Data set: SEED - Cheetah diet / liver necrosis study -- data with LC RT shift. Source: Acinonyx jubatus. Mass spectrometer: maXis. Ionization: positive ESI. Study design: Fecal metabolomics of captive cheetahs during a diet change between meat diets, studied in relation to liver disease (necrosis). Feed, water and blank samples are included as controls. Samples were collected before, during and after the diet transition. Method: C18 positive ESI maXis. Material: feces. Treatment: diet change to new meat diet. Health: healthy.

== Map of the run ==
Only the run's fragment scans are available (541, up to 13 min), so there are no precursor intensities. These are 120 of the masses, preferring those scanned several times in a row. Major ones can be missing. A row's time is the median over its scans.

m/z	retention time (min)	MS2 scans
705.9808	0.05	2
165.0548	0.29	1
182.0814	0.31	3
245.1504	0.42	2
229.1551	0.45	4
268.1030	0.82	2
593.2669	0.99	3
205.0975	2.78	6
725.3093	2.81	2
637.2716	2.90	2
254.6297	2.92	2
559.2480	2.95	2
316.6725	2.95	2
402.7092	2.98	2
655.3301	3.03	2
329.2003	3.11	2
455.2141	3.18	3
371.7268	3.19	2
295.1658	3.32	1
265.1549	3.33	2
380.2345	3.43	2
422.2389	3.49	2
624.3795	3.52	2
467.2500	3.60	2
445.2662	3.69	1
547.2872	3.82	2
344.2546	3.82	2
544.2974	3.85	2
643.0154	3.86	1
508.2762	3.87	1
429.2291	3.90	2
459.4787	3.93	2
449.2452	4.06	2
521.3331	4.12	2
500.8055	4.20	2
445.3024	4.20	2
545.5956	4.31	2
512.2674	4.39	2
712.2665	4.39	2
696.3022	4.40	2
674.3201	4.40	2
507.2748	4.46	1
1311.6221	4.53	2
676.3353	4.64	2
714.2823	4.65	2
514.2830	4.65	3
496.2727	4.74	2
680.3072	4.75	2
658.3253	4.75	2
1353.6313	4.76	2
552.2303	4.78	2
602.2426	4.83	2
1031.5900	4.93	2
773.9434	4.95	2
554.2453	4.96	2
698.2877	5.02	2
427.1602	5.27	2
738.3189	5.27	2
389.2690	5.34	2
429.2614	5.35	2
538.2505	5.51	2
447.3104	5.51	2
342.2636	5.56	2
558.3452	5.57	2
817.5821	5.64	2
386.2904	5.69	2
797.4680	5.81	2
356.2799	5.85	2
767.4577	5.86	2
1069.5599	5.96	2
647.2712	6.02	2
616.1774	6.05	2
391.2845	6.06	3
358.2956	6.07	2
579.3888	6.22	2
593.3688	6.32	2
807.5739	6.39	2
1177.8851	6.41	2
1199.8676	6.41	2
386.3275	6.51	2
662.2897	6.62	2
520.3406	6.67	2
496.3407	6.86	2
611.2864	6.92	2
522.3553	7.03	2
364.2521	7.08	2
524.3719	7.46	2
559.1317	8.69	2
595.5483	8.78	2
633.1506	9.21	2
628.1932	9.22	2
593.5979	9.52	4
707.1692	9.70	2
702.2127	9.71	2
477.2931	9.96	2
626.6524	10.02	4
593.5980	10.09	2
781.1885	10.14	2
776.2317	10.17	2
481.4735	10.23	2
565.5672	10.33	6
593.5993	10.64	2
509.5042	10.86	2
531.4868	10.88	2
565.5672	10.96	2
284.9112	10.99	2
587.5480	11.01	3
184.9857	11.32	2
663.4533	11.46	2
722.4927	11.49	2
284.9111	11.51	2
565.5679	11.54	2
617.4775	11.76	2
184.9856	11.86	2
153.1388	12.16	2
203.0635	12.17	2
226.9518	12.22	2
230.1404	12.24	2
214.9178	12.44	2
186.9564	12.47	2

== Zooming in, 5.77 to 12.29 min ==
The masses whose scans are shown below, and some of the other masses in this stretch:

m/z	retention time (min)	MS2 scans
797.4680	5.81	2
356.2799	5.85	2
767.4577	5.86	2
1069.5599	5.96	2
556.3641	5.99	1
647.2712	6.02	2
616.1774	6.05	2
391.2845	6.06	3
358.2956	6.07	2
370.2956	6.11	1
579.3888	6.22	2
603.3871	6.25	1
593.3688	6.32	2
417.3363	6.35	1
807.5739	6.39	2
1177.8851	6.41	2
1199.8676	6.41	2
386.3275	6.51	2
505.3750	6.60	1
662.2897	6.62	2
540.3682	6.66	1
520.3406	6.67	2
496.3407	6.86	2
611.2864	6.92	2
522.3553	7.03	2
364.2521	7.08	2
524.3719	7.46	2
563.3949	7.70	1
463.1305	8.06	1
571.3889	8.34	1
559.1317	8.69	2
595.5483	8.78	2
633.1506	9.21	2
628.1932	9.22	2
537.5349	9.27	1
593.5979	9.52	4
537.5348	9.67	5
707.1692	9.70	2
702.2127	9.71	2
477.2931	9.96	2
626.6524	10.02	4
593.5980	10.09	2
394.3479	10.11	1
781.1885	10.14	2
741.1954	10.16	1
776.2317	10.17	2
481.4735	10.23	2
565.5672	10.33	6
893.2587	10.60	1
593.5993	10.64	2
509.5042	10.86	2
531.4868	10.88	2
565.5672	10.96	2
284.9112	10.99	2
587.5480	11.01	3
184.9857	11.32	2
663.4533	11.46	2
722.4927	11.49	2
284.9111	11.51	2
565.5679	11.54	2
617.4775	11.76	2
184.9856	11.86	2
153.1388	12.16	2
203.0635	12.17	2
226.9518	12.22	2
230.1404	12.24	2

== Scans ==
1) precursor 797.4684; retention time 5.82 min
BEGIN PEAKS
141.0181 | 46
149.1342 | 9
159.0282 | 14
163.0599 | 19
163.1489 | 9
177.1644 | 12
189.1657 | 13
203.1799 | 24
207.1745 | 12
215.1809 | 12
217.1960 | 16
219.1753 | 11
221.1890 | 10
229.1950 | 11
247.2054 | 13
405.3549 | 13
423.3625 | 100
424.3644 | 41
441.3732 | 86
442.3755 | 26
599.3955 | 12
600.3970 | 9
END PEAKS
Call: Tentatively Soyasaponin III, CC1(C)CC(O)C2(C)CCC3(C)C(=CCC4C5(C)CCC(OC6OC(C(=O)O)C(O)C(O)C6OC6OC(CO)C(O)C(O)C6O)C(C)(CO)C5CCC43C)C2C1 or a related isomer (C42H68O14, [M+H]+). Class: Prenol lipids.
Annotated peaks: m/z 141.0181 C6H5O4+; m/z 159.0282 C6H7O5+; m/z 163.0599 C6H11O5+; m/z 163.1489 C12H19+; m/z 177.1644 C13H21+; m/z 203.1799 C15H23+; m/z 207.1745 C14H23O+; m/z 217.1960 C16H25+; m/z 219.1753 C15H23O+; m/z 221.1890 C15H25O+; m/z 229.1950 C17H25+; m/z 247.2054 C17H27O+; m/z 423.3625 C30H47O+; m/z 441.3732 C30H49O2+; m/z 599.3955 C36H55O7+

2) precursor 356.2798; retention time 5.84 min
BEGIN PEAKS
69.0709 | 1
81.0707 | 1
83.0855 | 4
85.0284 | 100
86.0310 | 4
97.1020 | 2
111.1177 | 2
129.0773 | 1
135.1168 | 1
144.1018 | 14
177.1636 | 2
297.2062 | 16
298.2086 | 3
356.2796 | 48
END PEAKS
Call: [M+H]+ of CAR 13:1, C20H37NO4 (rule-based lipid annotation). The chain is known only by its carbons and double bonds.
Annotated peaks: m/z 85.0284 C4H5O2+; m/z 144.1018 C7H14NO2+; m/z 297.2062 C17H29O4+ loss of C3H9N; m/z 356.2796 precursor

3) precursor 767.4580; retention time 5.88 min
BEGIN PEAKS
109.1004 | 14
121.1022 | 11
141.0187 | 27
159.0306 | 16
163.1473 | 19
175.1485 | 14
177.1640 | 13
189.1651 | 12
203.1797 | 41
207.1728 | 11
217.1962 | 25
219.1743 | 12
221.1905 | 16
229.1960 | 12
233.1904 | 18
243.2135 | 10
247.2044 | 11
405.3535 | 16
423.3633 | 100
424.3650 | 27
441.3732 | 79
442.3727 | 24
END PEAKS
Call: [M+H]+ of C41H66O13; probably Soyasaponin IV, CC1(C)CC(O)C2(C)CCC3(C)C(=CCC4C5(C)CCC(OC6OC(C(=O)O)C(O)C(O)C6OC6OCC(O)C(O)C6O)C(C)(CO)C5CCC43C)C2C1 or a near isomer.
Annotated peaks: m/z 109.1004 C8H13+; m/z 121.1022 C9H13+; m/z 141.0187 C6H5O4+; m/z 163.1473 C12H19+; m/z 175.1485 C13H19+; m/z 177.1640 C13H21+; m/z 203.1797 C15H23+; m/z 217.1962 C16H25+; m/z 219.1743 C15H23O+; m/z 221.1905 C15H25O+; m/z 229.1960 C17H25+; m/z 233.1904 C16H25O+; m/z 247.2044 C17H27O+; m/z 405.3535 C30H45+; m/z 423.3633 C30H47O+; m/z 441.3732 C30H49O2+
Ranked candidates for C41H66O13 [M+H]+: Soyasaponin IV, CC1(C)CC(O)C2(C)CCC3(C)C(=CCC4C5(C)CCC(OC6OC(C(=O)O)C(O)C(O)C6OC6OCC(O)C(O)C6O)C(C)(CO)C5CCC43C)C2C1: 31%; CC1(C)CC(O)C2(C)CCC3(C)C(=CCC4C5(C)CCC(OC6OC(C(=O)O)C(O)C(O)C6OC6OC(CO)C(O)C6O)C(C)(CO)C5CCC43C)C2C1: 5%; other: 64%

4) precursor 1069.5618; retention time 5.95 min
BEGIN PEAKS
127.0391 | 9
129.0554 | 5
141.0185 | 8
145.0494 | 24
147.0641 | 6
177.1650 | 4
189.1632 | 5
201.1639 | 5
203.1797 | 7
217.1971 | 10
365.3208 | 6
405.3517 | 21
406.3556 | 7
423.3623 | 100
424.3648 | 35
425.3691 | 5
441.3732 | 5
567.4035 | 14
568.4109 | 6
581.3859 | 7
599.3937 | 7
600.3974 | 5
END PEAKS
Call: [M+H]+ of C54H84O21; probably Soyasaponin bg, CC1=C(O)C(=O)CC(OC2CC(C)(C)CC3C4=CCC5C6(C)CCC(OC7OC(C(=O)O)C(O)C(O)C7OC7OC(CO)C(O)C(O)C7OC7OC(C)C(O)C(O)C7O)C(C)(CO)C6CCC5(C)C4(C)CCC23C)O1 or a near isomer.
Annotated peaks: m/z 127.0391 C6H7O3+; m/z 129.0554 C6H9O3+; m/z 141.0185 C6H5O4+; m/z 145.0494 C6H9O4+; m/z 189.1632 C14H21+; m/z 201.1639 C15H21+; m/z 203.1797 C15H23+; m/z 365.3208 C27H41+; m/z 405.3517 C30H45+; m/z 423.3623 C30H47O+; m/z 441.3732 C30H49O2+; m/z 599.3937 C36H55O7+

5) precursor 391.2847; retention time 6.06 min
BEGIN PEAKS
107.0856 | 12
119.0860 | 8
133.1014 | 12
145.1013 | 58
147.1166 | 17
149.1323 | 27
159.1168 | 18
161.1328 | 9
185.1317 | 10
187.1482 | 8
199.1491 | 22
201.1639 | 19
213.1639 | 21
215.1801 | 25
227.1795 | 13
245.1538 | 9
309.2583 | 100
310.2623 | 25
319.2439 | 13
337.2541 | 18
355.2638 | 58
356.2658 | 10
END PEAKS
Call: Neutral formula C24H38O4 ([M+H]+); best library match 12-Ketolithocholic acid, SMILES CC(CCC(=O)O)C1CCC2C3CCC4CC(O)CCC4(C)C3CC(=O)C12C.
Annotated peaks: m/z 107.0856 C8H11+; m/z 119.0860 C9H11+; m/z 133.1014 C10H13+; m/z 145.1013 C11H13+; m/z 147.1166 C11H15+; m/z 149.1323 C11H17+; m/z 159.1168 C12H15+; m/z 161.1328 C12H17+; m/z 185.1317 C14H17+; m/z 187.1482 C14H19+; m/z 199.1491 C15H19+; m/z 201.1639 C15H21+; m/z 213.1639 C16H21+; m/z 215.1801 C16H23+; m/z 227.1795 C17H23+; m/z 245.1538 C16H21O2+; m/z 309.2583 C23H33+; m/z 337.2541 C24H33O+ loss of 3 H2O; m/z 355.2638 C24H35O2+ loss of 2 H2O

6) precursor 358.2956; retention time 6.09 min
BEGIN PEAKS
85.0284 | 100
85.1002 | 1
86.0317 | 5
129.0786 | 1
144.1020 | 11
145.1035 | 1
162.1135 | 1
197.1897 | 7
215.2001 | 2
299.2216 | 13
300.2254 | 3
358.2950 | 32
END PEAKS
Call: Fragments are those of a acylcarnitine. Mass fits CAR 13:0, C20H39NO4, as [M+H]+.
Annotated peaks: m/z 85.0284 C4H5O2+; m/z 144.1020 C7H14NO2+; m/z 197.1897 C13H25O+; m/z 299.2216 C17H31O4+ loss of C3H9N; m/z 358.2950 precursor

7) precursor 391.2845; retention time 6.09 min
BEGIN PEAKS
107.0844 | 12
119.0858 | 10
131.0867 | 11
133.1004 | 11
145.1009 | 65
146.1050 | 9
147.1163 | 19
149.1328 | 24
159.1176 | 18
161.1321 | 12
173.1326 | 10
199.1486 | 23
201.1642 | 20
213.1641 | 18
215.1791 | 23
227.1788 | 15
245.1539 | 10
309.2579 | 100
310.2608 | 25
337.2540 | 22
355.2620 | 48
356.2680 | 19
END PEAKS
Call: Putatively 12-Ketolithocholic acid (C24H38O4, [M+H]+): CC(CCC(=O)O)C1CCC2C3CCC4CC(O)CCC4(C)C3CC(=O)C12C.
Annotated peaks: m/z 119.0858 C9H11+; m/z 133.1004 C10H13+; m/z 145.1009 C11H13+; m/z 147.1163 C11H15+; m/z 149.1328 C11H17+; m/z 159.1176 C12H15+; m/z 161.1321 C12H17+; m/z 173.1326 C13H17+; m/z 199.1486 C15H19+; m/z 201.1642 C15H21+; m/z 213.1641 C16H21+; m/z 215.1791 C16H23+; m/z 227.1788 C17H23+; m/z 245.1539 C16H21O2+; m/z 309.2579 C23H33+; m/z 337.2540 C24H33O+ loss of 3 H2O; m/z 355.2620 C24H35O2+ loss of 2 H2O

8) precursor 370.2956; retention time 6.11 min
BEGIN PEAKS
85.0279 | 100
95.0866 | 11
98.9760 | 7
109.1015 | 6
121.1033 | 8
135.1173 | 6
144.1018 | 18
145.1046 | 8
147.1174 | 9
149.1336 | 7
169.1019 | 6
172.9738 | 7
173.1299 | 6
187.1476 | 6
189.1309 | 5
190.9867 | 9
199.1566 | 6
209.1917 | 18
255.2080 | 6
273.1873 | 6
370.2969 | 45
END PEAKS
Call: Ion formula C21H40NO4+; adduct and structure open.
Annotated peaks: m/z 85.0279 C4H5O2+; m/z 109.1015 C8H13+; m/z 135.1173 C10H15+; m/z 144.1018 C7H14NO2+; m/z 147.1174 C11H15+; m/z 169.1019 C13H13+; m/z 187.1476 C14H19+; m/z 370.2969 precursor

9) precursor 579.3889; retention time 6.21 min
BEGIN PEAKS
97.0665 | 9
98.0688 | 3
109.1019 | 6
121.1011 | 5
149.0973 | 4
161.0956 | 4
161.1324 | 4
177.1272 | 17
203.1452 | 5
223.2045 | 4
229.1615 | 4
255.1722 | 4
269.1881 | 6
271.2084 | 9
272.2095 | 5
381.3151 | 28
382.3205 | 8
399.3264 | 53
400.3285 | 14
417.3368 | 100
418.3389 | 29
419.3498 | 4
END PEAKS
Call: Ion C33H55O8+, likely [M+H]+ of C33H54O8; structure open. Class: Steroids and steroid derivatives.
Annotated peaks: m/z 109.1019 C8H13+; m/z 121.1011 C9H13+; m/z 177.1272 C12H17O+; m/z 381.3151 C27H41O+; m/z 399.3264 C27H43O2+; m/z 417.3368 C27H45O3+

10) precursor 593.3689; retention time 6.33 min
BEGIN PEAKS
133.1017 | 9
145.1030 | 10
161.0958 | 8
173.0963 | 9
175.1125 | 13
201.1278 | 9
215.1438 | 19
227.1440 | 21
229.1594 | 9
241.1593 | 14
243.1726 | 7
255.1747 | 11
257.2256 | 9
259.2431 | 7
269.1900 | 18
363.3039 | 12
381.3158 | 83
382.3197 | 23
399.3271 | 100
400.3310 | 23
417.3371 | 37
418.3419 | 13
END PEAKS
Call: Ion C33H53O9+, likely [M+H]+ of C33H52O9; structure open.
Annotated peaks: m/z 133.1017 C10H13+; m/z 161.0958 C11H13O+; m/z 173.0963 C12H13O+; m/z 175.1125 C12H15O+; m/z 201.1278 C14H17O+; m/z 215.1438 C15H19O+; m/z 227.1440 C16H19O+; m/z 229.1594 C16H21O+; m/z 241.1593 C17H21O+; m/z 255.1747 C18H23O+; m/z 257.2256 C19H29+; m/z 259.2431 C19H31+; m/z 269.1900 C19H25O+; m/z 363.3039 C27H39+; m/z 381.3158 C27H41O+; m/z 399.3271 C27H43O2+; m/z 417.3371 C27H45O3+

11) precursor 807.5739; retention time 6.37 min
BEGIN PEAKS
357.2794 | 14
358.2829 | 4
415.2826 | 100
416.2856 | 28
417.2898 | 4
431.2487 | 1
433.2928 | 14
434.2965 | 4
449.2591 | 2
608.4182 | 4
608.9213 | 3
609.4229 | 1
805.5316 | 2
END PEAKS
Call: Ion formula C48H80NaO8+; adduct and structure open. Class: Steroids and steroid derivatives.
Annotated peaks: m/z 357.2794 C24H37O2+

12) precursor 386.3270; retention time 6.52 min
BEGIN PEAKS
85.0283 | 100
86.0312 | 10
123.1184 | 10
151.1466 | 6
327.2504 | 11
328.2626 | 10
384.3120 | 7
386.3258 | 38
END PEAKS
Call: Ion formula C22H44NO4+; adduct and structure open. Class: Fatty Acyls.
Annotated peaks: m/z 85.0283 C4H5O2+; m/z 386.3258 precursor

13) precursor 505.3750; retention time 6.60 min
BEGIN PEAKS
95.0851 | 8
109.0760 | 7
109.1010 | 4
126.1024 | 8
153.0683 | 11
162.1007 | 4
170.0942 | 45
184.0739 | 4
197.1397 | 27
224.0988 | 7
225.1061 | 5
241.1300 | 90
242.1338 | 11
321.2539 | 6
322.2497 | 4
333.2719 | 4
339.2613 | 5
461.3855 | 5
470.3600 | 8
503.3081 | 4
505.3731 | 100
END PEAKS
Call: Tentatively CCCCCCCCC=CCCCCCCCC(=O)NCCC(=O)NC(Cc1cncn1C)C(=O)O or a related isomer (C28H48N4O4, [M+H]+). Class: Carboxylic acids and derivatives.
Annotated peaks: m/z 95.0851 C7H11+; m/z 109.0760 C6H9N2+; m/z 109.1010 C8H13+; m/z 126.1024 C6H12N3+; m/z 197.1397 C9H17N4O+; m/z 241.1300 C10H17N4O3+; m/z 321.2539 C19H33N2O2+; m/z 322.2497 C18H32N3O2+; m/z 461.3855 C27H49N4O2+ loss of CO2; m/z 505.3731 precursor

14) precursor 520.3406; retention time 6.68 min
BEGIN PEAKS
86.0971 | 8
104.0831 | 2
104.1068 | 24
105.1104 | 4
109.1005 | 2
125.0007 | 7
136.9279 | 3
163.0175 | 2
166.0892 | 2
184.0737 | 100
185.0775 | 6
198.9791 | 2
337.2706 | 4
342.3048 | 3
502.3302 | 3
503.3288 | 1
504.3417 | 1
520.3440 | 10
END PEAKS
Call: Fragments are those of a lysophosphatidylcholine. Mass fits LPC 18:2, C26H50NO7P, as [M+H]+.
Annotated peaks: m/z 86.0971 C5H12N+; m/z 104.1068 C5H14NO+; m/z 125.0007 C2H6O4P+; m/z 184.0737 C5H15NO4P+; m/z 520.3440 precursor

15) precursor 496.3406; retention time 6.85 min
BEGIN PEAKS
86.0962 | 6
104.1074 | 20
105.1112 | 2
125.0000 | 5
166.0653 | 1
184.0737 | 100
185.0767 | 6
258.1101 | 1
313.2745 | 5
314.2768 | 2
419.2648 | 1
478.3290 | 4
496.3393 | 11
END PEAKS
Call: lysophosphatidylcholine; LPC 16:0; C24H50NO7P; [M+H]+.
Annotated peaks: m/z 86.0962 C5H12N+; m/z 104.1074 C5H14NO+; m/z 125.0000 C2H6O4P+; m/z 184.0737 C5H15NO4P+; m/z 313.2745 C19H37O3+; m/z 496.3393 precursor

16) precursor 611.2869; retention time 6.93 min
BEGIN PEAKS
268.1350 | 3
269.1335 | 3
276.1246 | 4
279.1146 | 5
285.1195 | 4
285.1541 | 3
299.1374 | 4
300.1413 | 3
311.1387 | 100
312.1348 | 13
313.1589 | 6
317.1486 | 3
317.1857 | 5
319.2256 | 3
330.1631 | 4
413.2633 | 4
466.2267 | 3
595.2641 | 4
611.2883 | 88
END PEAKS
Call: Ion C35H39N4O6+, likely [M+H]+ of C35H38N4O6; structure open. Class: Tetrapyrroles and derivatives.
Annotated peaks: m/z 285.1195 C11H17N4O5+; m/z 311.1387 C18H19N2O3+; m/z 312.1348 C17H18N3O3+; m/z 313.1589 C23H21O+; m/z 317.1857 C18H25N2O3+; m/z 611.2883 precursor

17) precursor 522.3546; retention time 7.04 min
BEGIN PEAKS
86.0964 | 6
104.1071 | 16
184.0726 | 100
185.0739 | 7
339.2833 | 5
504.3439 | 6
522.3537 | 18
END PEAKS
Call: Level 3: LPC 18:1 | C26H52NO7P | [M+H]+.
Annotated peaks: m/z 86.0964 C5H12N+; m/z 104.1071 C5H14NO+; m/z 184.0726 C5H15NO4P+; m/z 504.3439 C26H51NO6P+ loss of H2O; m/z 522.3537 precursor

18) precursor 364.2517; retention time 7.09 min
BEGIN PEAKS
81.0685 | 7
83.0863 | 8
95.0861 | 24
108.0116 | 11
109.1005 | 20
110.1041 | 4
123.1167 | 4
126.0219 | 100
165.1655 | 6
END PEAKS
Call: Putatively Tau-C16:0 (C18H37NO4S, [M+H]+): CCCCCCCCCCCCCCCC(=O)NCCS(=O)(=O)O The spectrum does not place double bonds or branches.
Annotated peaks: m/z 83.0863 C6H11+; m/z 95.0861 C7H11+; m/z 108.0116 C2H6NO2S+; m/z 109.1005 C8H13+; m/z 123.1167 C9H15+; m/z 126.0219 C2H8NO3S+

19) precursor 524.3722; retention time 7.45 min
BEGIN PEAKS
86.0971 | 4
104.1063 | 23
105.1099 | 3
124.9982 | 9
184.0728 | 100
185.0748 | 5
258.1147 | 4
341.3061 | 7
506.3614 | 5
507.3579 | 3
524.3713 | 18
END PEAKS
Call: Lipid: LPC 18:0 (C26H54NO7P, [M+H]+).
Annotated peaks: m/z 104.1063 C5H14NO+; m/z 184.0728 C5H15NO4P+; m/z 341.3061 C21H41O3+; m/z 506.3614 C26H53NO6P+ loss of H2O; m/z 524.3713 precursor

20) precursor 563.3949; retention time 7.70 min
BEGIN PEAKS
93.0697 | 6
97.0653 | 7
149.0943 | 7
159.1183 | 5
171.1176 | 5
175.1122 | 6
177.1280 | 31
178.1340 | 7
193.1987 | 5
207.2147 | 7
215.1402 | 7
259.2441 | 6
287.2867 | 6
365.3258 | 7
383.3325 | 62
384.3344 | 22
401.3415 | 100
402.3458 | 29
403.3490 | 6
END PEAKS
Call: Mass differences fit C6H10O5 to 401.3415, C6H12O6 to 383.3325. By mass alone: 171.1176 C13H15+, 97.0653 C6H9O+, 93.0697 C7H9+. Formula: undetermined. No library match.

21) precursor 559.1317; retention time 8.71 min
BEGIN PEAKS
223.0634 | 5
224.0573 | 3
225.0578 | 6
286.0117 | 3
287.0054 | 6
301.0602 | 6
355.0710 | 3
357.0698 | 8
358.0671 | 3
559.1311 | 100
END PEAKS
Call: Likely siloxane background ion. A better scan would help confirm this.

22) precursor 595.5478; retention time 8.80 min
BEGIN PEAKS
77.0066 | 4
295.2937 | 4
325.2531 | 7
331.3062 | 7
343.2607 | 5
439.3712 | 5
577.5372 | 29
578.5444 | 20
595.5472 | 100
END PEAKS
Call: Mass differences fit H2O to 577.5372. Tentative formulas, best first: C41H71O2+ 0.80. Top candidate: [M+H]+ of C41H70O2. If C41H71O2+: fragments: 577.5372 C41H69O+, 325.2531 C23H33O+. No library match.

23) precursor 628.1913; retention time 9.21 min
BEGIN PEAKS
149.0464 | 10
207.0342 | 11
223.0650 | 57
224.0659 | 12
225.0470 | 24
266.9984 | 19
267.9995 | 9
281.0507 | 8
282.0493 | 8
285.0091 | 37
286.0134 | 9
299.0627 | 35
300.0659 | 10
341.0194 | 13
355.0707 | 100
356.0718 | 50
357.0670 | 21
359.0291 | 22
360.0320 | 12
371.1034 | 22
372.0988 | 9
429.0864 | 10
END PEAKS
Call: Likely siloxane background ion.

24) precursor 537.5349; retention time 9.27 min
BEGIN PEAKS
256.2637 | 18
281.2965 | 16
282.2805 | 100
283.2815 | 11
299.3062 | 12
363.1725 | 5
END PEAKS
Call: Tentatively N-[2-(hexadecanoylamino)ethyl]hexadecanamide, CCCCCCCCCCCCCCCC(=O)NCCNC(=O)CCCCCCCCCCCCCCC or a related isomer (C34H68N2O2, [M+H]+).
Annotated peaks: m/z 256.2637 C16H34NO+; m/z 281.2965 C18H37N2+; m/z 282.2805 C18H36NO+; m/z 299.3062 C18H39N2O+

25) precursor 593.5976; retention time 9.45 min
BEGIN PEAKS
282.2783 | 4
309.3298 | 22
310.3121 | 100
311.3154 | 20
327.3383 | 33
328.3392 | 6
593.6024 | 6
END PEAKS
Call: [M+H]+ of C38H76N2O2; probably CCCCCCCCCCCCCCCCCC(=O)NCCNC(=O)CCCCCCCCCCCCCCCCC or a near isomer. Class: Fatty Acyls.
Annotated peaks: m/z 282.2783 C18H36NO+; m/z 310.3121 C20H40NO+; m/z 327.3383 C20H43N2O+; m/z 593.6024 precursor

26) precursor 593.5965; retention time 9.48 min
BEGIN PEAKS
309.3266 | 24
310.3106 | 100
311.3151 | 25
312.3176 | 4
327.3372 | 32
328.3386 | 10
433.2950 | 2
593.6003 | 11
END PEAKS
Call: [M+H]+ of C38H76N2O2; probably CCCCCCCCCCCCCCCCCC(=O)NCCNC(=O)CCCCCCCCCCCCCCCCC or a near isomer. Class: Fatty Acyls.
Annotated peaks: m/z 309.3266 C20H41N2+; m/z 310.3106 C20H40NO+; m/z 327.3372 C20H43N2O+; m/z 593.6003 precursor

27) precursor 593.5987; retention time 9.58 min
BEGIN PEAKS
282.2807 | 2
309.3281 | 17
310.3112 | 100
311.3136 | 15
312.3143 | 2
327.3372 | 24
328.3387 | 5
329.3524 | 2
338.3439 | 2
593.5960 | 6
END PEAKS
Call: [M+H]+ of C38H76N2O2; probably CCCCCCCCCCCCCCCCCC(=O)NCCNC(=O)CCCCCCCCCCCCCCCCC or a near isomer.
Annotated peaks: m/z 309.3281 C20H41N2+; m/z 310.3112 C20H40NO+; m/z 327.3372 C20H43N2O+; m/z 593.5960 precursor

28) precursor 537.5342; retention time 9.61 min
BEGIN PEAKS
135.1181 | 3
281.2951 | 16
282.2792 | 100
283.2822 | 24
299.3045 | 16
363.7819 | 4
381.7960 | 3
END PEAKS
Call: Tentatively N-[2-(hexadecanoylamino)ethyl]hexadecanamide, CCCCCCCCCCCCCCCC(=O)NCCNC(=O)CCCCCCCCCCCCCCC or a related isomer (C34H68N2O2, [M+H]+).
Annotated peaks: m/z 281.2951 C18H37N2+; m/z 282.2792 C18H36NO+; m/z 299.3045 C18H39N2O+

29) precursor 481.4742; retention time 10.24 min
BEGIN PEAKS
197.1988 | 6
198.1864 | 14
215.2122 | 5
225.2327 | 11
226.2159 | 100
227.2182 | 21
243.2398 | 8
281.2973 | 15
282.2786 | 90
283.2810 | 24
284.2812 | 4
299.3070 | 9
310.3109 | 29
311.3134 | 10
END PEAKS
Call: Ion C30H61N2O2+, likely [M+H]+ of C30H60N2O2; structure open.
Annotated peaks: m/z 215.2122 C12H27N2O+; m/z 225.2327 C14H29N2+; m/z 226.2159 C14H28NO+; m/z 282.2786 C18H36NO+; m/z 299.3070 C18H39N2O+; m/z 310.3109 C20H40NO+
Ranked candidates for C30H60N2O2 [M+H]+: CCCCCCCCCCCCCCCC(=O)NCCNC(=O)CCCCCCCCCCC (in silico): 18%; other: 82%

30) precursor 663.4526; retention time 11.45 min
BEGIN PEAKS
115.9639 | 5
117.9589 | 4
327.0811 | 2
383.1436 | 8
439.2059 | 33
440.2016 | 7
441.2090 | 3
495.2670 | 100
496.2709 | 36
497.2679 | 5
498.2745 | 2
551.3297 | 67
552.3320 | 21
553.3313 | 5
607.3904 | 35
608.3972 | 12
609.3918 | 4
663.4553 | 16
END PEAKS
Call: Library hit: Tris(2,4-di-tert-butylphenyl)phosphate; C42H63O4P; [M+H]+; c1cc(C(C)(C)C)cc(C(C)(C)C)c1OP(=O)(Oc1ccc(C(C)(C)C)cc1C(C)(C)C)Oc1ccc(C(C)(C)C)cc1C(C)(C)C. Class: Organic phosphoric acids and derivatives.
Annotated peaks: m/z 495.2670 C30H40O4P+; m/z 551.3297 C34H48O4P+; m/z 607.3904 C38H56O4P+ loss of C4H8; m/z 608.3972 C38H57O4P+•; m/z 663.4553 precursor

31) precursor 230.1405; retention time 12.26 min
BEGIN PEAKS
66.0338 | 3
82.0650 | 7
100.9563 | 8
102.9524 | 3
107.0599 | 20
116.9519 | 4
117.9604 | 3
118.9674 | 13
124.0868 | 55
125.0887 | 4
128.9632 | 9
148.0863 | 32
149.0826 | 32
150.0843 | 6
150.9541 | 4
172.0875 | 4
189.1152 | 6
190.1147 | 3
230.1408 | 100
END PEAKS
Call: Ion formula C12H16N5+; adduct and structure open. Class: Diazines.
Annotated peaks: m/z 66.0338 C4H4N+; m/z 82.0650 C5H8N+; m/z 107.0599 C6H7N2+; m/z 124.0868 C6H10N3+; m/z 148.0863 C8H10N3+ loss of C4H6N2; m/z 149.0826 C7H9N4+ loss of C5H7N; m/z 172.0875 C10H10N3+ loss of C2H6N2; m/z 230.1408 precursor

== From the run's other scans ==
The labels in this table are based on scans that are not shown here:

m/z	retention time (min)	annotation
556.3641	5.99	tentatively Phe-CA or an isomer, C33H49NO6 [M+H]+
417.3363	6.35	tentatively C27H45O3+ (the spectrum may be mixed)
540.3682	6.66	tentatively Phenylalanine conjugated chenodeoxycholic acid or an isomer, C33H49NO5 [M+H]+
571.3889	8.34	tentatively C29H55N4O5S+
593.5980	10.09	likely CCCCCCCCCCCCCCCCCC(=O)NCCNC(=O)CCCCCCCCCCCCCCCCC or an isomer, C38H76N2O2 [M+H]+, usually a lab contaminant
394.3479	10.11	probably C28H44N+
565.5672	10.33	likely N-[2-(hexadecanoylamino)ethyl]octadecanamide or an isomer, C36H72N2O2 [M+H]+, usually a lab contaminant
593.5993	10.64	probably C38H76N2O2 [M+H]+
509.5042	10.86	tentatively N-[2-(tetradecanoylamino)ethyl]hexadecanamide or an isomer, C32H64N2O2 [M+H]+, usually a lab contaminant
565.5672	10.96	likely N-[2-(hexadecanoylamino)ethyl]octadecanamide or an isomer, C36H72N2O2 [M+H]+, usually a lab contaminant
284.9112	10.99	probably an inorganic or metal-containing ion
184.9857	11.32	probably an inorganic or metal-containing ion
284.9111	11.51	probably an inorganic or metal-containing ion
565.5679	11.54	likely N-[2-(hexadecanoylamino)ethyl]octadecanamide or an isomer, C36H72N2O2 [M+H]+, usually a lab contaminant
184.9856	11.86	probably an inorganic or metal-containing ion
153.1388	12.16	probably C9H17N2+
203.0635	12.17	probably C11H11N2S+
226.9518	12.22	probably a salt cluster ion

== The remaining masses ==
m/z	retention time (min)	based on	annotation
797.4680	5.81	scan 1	tentatively Soyasaponin III or an isomer, C42H68O14 [M+H]+
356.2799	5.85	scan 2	CAR 13:1, C20H37NO4 [M+H]+
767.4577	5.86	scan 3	likely Soyasaponin IV or an isomer, C41H66O13 [M+H]+
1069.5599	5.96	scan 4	likely Soyasaponin bg or an isomer, C54H84O21 [M+H]+
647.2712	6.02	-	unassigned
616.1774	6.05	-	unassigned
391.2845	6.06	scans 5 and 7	putatively 12-Ketolithocholic acid, C24H38O4 [M+H]+
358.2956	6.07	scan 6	CAR 13:0, C20H39NO4 [M+H]+
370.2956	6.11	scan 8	C21H40NO4+
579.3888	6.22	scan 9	probably C33H54O8 [M+H]+
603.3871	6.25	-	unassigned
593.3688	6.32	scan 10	probably C33H52O9 [M+H]+
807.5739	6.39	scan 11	C48H80NaO8+
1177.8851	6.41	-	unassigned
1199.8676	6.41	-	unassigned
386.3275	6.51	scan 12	C22H44NO4+
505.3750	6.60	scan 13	tentatively CCCCCCCCC=CCCCCCCCC(=O)NCCC(=O)NC(Cc1cncn1C)C(=O)O or an isomer, C28H48N4O4 [M+H]+
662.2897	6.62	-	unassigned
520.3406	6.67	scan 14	LPC 18:2, C26H50NO7P [M+H]+
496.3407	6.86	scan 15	LPC 16:0, C24H50NO7P [M+H]+
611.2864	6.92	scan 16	probably C35H38N4O6 [M+H]+
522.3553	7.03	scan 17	LPC 18:1, C26H52NO7P [M+H]+
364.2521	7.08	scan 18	putatively Tau-C16:0 or an isomer, C18H37NO4S [M+H]+
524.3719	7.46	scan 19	LPC 18:0, C26H54NO7P [M+H]+
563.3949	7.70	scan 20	unassigned
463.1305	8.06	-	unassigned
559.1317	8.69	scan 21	probably a siloxane background ion
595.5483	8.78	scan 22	unassigned
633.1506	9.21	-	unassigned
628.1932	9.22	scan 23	probably a siloxane background ion
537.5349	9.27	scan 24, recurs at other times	tentatively N-[2-(hexadecanoylamino)ethyl]hexadecanamide or an isomer, C34H68N2O2 [M+H]+, usually a lab contaminant (perhaps background, or a peak's tail)
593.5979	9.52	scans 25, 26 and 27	likely CCCCCCCCCCCCCCCCCC(=O)NCCNC(=O)CCCCCCCCCCCCCCCCC or an isomer, C38H76N2O2 [M+H]+, usually a lab contaminant
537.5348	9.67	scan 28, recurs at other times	tentatively N-[2-(hexadecanoylamino)ethyl]hexadecanamide or an isomer, C34H68N2O2 [M+H]+, usually a lab contaminant (perhaps background, or a peak's tail)
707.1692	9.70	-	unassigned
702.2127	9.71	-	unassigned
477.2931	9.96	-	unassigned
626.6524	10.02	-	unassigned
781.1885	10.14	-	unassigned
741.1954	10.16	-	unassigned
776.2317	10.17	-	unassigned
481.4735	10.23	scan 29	probably C30H60N2O2 [M+H]+
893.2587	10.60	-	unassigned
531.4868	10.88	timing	probably [M+Na]+ of the molecule that gives 509.5042 (C32H64N2O2), usually a lab contaminant
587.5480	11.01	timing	probably [M+Na]+ of the molecule that gives 565.5672 (likely N-[2-(hexadecanoylamino)ethyl]octadecanamide or an isomer), usually a lab contaminant
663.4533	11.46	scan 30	putatively Tris(2,4-di-tert-butylphenyl)phosphate, C42H63O4P [M+H]+, usually a lab contaminant
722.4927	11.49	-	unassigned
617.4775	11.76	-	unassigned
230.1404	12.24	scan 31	C12H16N5+

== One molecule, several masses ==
- At 10.86 min, 2 masses probably come from one molecule, tentatively N-[2-(tetradecanoylamino)ethyl]hexadecanamide or an isomer (C32H64N2O2), usually a lab contaminant: 509.5042 [M+H]+ and 531.4868 [M+Na]+.
- At 10.96 min, 2 masses probably come from one molecule, likely N-[2-(hexadecanoylamino)ethyl]octadecanamide or an isomer (C36H72N2O2), usually a lab contaminant: 565.5672 [M+H]+ and 587.5480 [M+Na]+.